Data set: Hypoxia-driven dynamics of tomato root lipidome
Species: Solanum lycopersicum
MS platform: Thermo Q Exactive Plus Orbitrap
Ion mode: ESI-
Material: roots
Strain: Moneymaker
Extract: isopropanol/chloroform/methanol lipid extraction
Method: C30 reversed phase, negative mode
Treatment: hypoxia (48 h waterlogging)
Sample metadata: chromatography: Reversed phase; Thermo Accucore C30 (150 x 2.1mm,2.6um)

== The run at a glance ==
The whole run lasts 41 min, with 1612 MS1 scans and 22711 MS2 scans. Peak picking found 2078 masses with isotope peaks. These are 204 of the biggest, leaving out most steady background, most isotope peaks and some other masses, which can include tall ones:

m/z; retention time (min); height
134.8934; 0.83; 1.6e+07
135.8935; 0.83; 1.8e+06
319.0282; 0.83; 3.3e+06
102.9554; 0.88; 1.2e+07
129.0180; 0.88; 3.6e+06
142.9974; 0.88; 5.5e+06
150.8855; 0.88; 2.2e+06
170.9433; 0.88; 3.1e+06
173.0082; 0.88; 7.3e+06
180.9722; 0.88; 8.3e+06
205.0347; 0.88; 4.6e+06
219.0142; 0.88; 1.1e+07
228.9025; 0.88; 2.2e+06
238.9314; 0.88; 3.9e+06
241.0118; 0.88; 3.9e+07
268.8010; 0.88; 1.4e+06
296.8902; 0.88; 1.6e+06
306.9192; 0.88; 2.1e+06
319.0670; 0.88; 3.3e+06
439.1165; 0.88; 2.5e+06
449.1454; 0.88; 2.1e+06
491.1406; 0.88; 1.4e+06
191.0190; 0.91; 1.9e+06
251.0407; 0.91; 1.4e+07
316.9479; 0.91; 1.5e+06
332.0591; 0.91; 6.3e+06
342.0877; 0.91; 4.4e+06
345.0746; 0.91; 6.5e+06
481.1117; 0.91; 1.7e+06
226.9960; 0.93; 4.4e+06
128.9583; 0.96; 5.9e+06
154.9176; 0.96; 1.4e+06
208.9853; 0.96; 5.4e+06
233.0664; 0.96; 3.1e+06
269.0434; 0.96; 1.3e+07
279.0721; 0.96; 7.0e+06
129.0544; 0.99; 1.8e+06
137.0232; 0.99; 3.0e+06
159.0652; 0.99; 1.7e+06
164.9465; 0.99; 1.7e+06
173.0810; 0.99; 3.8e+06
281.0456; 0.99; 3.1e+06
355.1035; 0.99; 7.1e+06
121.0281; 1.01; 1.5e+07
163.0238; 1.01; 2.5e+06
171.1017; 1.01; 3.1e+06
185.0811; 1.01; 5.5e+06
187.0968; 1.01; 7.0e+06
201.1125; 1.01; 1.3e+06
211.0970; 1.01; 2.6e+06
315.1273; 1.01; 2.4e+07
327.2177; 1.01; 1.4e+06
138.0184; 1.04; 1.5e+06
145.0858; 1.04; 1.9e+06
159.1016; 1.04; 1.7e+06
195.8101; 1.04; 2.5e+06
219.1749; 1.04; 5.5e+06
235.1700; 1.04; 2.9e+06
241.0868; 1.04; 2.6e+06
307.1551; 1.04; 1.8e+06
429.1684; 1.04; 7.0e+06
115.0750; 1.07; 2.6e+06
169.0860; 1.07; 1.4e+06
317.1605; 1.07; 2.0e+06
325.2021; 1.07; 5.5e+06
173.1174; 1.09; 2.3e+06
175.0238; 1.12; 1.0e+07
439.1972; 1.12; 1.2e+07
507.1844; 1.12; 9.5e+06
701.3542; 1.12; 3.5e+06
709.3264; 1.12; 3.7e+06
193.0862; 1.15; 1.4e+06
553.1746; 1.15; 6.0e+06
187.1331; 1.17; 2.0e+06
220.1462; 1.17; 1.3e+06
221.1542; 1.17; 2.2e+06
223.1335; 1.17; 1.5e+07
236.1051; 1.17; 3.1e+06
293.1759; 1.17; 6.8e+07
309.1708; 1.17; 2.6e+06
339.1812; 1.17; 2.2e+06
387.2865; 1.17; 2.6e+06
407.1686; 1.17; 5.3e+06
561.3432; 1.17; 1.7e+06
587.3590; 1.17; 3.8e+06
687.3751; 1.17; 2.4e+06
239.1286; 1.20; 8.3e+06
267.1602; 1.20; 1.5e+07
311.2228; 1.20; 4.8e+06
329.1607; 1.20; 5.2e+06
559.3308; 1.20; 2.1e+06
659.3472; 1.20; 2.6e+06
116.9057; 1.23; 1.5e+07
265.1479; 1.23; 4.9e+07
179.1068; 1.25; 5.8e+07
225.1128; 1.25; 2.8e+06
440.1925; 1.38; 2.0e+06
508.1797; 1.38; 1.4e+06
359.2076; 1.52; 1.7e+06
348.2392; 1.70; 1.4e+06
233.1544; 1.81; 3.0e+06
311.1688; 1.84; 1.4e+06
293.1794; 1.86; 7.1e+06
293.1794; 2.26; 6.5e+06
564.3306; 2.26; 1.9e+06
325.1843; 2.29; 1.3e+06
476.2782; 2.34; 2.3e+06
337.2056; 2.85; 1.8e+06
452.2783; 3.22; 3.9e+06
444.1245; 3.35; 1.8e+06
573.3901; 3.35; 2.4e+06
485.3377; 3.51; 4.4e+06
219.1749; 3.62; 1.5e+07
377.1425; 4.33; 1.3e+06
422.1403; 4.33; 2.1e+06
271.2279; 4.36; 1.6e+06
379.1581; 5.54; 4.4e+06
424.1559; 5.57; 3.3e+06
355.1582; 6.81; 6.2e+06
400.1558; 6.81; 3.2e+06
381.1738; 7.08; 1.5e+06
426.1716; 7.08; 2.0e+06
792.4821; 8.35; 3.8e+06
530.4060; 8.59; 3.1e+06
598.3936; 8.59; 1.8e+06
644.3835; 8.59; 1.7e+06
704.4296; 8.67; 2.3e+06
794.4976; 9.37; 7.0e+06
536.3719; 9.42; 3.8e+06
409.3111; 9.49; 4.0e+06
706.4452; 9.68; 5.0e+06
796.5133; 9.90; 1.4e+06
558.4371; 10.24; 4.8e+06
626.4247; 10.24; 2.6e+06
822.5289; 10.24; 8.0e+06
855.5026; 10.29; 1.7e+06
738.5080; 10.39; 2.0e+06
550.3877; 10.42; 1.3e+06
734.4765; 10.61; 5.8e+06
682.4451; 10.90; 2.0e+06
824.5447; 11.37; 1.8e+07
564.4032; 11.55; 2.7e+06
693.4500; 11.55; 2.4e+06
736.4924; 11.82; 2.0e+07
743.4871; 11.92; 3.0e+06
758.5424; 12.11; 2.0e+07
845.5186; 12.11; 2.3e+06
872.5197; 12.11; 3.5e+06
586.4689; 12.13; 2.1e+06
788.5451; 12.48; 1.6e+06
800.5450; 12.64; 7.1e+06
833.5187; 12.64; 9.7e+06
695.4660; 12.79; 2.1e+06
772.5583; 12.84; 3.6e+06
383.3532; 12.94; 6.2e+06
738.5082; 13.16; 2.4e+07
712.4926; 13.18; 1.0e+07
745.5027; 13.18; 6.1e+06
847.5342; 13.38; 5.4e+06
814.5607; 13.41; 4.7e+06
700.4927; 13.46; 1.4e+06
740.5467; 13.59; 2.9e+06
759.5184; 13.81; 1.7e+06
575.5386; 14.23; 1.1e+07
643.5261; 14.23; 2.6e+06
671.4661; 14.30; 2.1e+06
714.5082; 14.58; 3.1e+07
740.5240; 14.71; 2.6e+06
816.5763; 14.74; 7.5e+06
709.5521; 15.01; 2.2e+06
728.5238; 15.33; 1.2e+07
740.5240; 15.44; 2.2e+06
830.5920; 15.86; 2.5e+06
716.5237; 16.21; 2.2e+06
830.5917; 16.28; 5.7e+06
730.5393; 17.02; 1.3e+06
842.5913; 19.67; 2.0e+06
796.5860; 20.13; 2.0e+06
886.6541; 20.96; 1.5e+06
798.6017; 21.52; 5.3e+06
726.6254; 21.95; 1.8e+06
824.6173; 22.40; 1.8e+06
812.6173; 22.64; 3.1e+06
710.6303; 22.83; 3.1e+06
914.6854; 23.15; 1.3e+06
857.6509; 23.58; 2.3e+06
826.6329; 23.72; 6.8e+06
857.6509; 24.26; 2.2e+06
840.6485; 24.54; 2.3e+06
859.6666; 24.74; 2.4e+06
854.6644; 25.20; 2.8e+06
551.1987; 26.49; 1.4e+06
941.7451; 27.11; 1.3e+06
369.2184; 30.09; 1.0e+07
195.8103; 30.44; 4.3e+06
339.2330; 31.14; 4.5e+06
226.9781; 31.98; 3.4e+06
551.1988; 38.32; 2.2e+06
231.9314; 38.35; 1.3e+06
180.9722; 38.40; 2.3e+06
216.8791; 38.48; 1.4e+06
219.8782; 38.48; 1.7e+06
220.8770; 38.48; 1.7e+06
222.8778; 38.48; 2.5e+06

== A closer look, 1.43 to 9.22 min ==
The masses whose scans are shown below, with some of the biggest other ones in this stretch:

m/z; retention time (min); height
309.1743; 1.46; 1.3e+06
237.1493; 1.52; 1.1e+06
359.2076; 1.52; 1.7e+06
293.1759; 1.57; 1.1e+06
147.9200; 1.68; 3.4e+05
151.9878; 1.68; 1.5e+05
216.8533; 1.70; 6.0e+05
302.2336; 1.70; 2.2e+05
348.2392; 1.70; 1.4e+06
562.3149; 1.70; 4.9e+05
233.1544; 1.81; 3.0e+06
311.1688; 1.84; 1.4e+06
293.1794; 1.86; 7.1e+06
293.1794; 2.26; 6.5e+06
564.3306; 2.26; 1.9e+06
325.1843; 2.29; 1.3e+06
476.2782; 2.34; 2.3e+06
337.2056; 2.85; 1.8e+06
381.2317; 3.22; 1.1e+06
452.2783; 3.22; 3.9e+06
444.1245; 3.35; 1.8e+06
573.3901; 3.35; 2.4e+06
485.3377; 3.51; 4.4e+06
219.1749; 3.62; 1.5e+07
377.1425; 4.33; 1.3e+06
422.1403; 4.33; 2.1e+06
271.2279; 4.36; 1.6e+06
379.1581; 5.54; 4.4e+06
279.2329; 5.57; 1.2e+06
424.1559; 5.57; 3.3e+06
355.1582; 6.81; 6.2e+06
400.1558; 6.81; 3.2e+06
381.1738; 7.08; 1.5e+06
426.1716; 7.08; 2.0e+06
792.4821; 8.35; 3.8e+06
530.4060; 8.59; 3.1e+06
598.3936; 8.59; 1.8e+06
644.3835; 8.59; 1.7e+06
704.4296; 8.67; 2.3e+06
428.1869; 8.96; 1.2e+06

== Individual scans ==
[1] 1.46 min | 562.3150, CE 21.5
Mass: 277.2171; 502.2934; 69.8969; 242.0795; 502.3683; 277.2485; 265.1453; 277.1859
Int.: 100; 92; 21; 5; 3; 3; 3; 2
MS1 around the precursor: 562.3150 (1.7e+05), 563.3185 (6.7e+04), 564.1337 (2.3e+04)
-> Level 3: LPC 18:3 | C26H48NO7P | [M+HCOO]-. Double-bond position and branching are not determined.
Fragment ions: 242.0795: C7H17NO6P- | 277.2171: C18H29O2- | 502.2934: C25H45NO7P- loss of C2H4O2

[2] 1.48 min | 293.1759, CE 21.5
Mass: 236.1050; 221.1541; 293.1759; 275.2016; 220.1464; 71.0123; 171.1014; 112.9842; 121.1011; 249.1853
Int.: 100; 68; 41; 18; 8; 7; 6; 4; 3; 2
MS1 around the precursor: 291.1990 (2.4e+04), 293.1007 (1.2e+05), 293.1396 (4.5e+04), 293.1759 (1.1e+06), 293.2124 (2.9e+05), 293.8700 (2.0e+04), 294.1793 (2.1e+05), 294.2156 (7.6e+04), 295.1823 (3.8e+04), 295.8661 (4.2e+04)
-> The ion is C17H25O4-. Estimated probability 1.00.
Fragment ions: 221.1541: C14H21O2- loss of C3H4O2 | 236.1050: C13H16O4-• | 293.1759: C17H25O4- (precursor)

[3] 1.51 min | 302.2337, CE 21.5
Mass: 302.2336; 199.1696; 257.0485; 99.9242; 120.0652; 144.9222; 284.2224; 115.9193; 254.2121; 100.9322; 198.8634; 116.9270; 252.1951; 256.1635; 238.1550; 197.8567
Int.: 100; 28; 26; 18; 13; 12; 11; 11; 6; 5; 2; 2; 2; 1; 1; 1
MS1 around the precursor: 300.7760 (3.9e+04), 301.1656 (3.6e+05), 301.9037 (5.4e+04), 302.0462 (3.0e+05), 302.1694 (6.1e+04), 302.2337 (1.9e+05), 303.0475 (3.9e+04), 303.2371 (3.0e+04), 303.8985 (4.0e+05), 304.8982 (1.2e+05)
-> C16H32NO4-; most likely C16H33NO4 as [M-H]-. No structure assigned. The spectrum may be mixed.

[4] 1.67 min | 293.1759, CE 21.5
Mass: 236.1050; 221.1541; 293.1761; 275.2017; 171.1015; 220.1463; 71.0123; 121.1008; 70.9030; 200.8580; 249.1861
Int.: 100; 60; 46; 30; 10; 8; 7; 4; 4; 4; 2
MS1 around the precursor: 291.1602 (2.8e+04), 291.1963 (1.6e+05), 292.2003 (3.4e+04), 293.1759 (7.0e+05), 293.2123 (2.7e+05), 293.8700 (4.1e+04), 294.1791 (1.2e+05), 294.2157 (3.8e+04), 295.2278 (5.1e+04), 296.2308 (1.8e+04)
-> C17H25O4-; most likely C17H26O4 as [M-H]-. No structure assigned. Estimated probability 0.96.
Fragment ions: 221.1541: C14H21O2- loss of C3H4O2 | 236.1050: C13H16O4-• | 293.1761: C17H25O4- (precursor)
Candidates for C17H26O4 [M-H]-, with the chance of each: CC(C)(C)C1=CC(O)(CCC(=O)O)C=C(C(C)(C)C)C1=O 36% | CCOC(=O)C1=CC(O)(C(C)(C)C)C(=O)C(C(C)(C)C)=C1 4% | (3,5-ditert-butyl-4-hydroxyphenyl) 3-hydroxypropanoate, CC(C)(C)c1cc(OC(=O)CCO)cc(C(C)(C)C)c1O 4% | other 56%

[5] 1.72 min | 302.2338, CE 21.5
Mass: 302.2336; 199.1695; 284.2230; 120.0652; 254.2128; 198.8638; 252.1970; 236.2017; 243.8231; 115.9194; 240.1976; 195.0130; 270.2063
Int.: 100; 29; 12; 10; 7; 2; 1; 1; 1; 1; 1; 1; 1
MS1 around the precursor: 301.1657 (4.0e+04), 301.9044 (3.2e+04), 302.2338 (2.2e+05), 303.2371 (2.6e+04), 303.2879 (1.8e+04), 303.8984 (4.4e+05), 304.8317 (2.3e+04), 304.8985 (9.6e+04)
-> C16H32NO4-; most likely C16H33NO4 as [M-H]-. No structure assigned. Estimated probability 0.99.
Fragment ions: 199.1695: C12H23O2- | 254.2128: C15H28NO2- loss of CH4O2 | 284.2230: C16H30NO3- loss of H2O | 302.2336: C16H32NO4- (precursor)
Candidates for C16H33NO4 [M-H]-, with the chance of each: N-[1,3-dihydroxy-2-(hydroxymethyl)propan-2-yl]dodecanamide, CCCCCCCCCCCC(=O)NC(CO)(CO)CO 39% | [2-amino-3-hydroxy-2-(hydroxymethyl)propyl] dodecanoate, CCCCCCCCCCCC(=O)OCC(N)(CO)CO 4% | other 57%

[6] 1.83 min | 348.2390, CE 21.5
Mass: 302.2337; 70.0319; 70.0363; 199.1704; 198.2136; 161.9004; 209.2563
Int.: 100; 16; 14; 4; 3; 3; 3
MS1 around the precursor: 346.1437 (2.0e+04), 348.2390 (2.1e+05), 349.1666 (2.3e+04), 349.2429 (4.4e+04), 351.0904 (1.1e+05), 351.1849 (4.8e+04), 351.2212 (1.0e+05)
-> This mass peaks at the same time as that of scan 3, and together they fit one molecule, C16H33NO4, as [M-H]- there and [M+HCOO]- here. That would make the ion C17H34NO6-.
Fragment ions: 199.1704: C12H23O2- | 302.2337: C16H32NO4- loss of CH2O2

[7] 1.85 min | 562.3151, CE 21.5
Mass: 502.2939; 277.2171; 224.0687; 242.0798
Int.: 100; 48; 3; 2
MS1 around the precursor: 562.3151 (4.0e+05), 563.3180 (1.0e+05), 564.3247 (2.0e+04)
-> Level 3: LPC 18:3 | C26H48NO7P | [M+HCOO]-.
Fragment ions: 277.2171: C18H29O2- | 502.2939: C25H45NO7P- loss of C2H4O2

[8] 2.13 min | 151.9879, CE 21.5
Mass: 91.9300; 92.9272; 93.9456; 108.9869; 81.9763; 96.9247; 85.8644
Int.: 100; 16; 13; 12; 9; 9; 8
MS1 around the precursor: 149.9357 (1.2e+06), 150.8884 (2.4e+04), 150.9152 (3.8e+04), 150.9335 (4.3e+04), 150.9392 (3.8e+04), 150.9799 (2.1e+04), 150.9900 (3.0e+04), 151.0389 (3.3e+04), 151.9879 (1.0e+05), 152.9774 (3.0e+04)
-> Likely inorganic or metal-containing ion. Estimated probability 0.80.

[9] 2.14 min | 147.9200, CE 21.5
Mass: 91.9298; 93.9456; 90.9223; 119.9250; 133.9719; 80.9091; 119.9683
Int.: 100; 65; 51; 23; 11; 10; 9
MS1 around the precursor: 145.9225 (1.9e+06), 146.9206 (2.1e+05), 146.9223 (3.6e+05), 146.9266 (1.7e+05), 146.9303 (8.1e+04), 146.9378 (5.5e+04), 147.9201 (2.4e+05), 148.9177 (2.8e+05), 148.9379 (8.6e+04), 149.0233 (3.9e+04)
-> Likely inorganic or metal-containing ion. Estimated probability 0.80.

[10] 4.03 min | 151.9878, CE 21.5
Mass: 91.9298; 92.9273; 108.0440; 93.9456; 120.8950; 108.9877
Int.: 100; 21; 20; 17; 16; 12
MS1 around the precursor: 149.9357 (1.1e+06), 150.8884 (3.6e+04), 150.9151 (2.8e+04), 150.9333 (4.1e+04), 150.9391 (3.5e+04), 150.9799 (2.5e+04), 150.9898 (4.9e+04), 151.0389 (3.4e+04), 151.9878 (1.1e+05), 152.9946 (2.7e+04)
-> Likely inorganic or metal-containing ion. Estimated probability 0.80.

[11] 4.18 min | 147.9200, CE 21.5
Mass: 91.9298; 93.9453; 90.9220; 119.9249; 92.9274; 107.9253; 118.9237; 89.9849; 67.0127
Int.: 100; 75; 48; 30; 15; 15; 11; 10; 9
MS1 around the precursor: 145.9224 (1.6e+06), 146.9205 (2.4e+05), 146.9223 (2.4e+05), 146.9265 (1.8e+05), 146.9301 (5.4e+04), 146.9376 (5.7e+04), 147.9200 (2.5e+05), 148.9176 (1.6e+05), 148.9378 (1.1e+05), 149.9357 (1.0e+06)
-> Likely inorganic or metal-containing ion. Estimated probability 0.80.

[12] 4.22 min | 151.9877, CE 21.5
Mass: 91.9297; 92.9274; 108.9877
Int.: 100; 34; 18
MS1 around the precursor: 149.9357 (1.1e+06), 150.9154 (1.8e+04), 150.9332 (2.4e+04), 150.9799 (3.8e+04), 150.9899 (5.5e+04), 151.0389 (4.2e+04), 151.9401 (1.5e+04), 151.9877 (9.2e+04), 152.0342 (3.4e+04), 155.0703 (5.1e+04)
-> Likely inorganic or metal-containing ion. Estimated probability 0.80.

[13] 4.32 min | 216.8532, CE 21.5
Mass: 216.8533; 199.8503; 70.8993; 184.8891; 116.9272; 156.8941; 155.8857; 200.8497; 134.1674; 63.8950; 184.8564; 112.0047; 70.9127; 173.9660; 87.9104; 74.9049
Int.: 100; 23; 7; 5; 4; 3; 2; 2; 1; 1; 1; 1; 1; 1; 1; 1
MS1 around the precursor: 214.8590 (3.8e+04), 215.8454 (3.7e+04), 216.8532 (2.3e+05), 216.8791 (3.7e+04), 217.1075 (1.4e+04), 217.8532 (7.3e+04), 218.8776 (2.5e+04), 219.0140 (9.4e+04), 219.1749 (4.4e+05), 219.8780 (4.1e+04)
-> Likely inorganic or metal-containing ion. Estimated probability 0.80.

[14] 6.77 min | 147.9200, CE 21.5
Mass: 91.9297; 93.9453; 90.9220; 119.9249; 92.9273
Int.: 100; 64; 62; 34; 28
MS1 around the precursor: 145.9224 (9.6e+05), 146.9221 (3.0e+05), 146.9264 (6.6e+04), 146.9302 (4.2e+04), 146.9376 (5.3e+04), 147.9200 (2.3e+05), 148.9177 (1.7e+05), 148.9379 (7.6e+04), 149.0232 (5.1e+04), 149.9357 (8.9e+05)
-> Likely inorganic or metal-containing ion. Estimated probability 0.80.

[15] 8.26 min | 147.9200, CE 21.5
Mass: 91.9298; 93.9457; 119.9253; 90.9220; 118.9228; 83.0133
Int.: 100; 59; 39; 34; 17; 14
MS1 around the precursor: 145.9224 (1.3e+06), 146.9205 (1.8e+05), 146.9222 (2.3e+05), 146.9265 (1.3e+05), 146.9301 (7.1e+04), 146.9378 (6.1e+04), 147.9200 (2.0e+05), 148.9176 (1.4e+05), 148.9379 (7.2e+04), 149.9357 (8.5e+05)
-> Likely inorganic or metal-containing ion. Estimated probability 0.80.

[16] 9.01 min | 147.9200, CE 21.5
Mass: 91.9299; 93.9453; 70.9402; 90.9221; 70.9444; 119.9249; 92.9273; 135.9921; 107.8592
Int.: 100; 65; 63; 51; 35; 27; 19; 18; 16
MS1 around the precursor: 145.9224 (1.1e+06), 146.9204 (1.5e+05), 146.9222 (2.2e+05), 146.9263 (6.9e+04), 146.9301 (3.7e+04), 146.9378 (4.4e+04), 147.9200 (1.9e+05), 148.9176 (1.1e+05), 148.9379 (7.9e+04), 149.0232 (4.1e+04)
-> Likely inorganic or metal-containing ion. Estimated probability 0.80.

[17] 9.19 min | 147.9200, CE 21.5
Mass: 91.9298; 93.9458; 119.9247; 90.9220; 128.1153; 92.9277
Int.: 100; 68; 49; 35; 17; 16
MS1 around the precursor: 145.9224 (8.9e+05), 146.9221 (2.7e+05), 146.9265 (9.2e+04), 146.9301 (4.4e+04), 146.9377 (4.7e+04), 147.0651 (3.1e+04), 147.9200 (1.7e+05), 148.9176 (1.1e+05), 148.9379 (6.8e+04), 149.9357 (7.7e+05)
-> Likely inorganic or metal-containing ion. Estimated probability 0.80.

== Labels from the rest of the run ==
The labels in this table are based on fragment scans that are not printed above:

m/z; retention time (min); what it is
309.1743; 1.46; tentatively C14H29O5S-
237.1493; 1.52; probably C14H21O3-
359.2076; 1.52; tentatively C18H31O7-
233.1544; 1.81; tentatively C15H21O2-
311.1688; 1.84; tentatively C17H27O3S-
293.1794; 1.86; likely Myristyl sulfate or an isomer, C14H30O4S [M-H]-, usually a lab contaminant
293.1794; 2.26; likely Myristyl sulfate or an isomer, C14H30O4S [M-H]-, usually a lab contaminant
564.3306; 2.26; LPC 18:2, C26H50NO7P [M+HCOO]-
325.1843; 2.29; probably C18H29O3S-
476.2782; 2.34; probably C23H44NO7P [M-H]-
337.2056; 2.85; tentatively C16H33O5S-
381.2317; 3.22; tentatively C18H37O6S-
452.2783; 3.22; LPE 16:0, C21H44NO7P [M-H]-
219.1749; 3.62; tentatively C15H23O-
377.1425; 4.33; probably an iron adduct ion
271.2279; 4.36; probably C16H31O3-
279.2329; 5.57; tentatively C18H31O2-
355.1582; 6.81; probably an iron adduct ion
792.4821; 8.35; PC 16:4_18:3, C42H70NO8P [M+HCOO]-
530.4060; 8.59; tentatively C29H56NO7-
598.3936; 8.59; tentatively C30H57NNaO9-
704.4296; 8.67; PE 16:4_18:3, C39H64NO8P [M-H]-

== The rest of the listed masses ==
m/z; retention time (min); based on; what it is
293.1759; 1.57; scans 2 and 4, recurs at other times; probably C17H26O4 [M-H]- (perhaps background, or a peak's tail)
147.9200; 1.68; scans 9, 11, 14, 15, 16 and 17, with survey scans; probably an isotope peak of 144.9222
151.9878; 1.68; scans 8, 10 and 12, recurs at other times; probably an inorganic or metal-containing ion (perhaps background, or a peak's tail)
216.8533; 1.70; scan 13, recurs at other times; probably an inorganic or metal-containing ion (perhaps background, or a peak's tail)
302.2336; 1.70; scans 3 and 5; probably C16H33NO4 [M-H]- (the spectrum may be mixed)
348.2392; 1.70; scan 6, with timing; probably [M+HCOO]- of the molecule that gives 302.2336 (C16H33NO4)
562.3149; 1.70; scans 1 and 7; LPC 18:3, C26H48NO7P [M+HCOO]-
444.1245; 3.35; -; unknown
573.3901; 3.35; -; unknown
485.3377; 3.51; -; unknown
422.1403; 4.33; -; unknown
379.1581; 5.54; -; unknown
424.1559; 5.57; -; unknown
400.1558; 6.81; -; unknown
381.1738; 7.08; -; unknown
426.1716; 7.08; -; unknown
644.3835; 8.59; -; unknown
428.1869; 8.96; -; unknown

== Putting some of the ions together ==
- At 1.70 min, 2 masses probably come from one molecule, C16H33NO4: 302.2336 [M-H]- and 348.2392 [M+HCOO]-.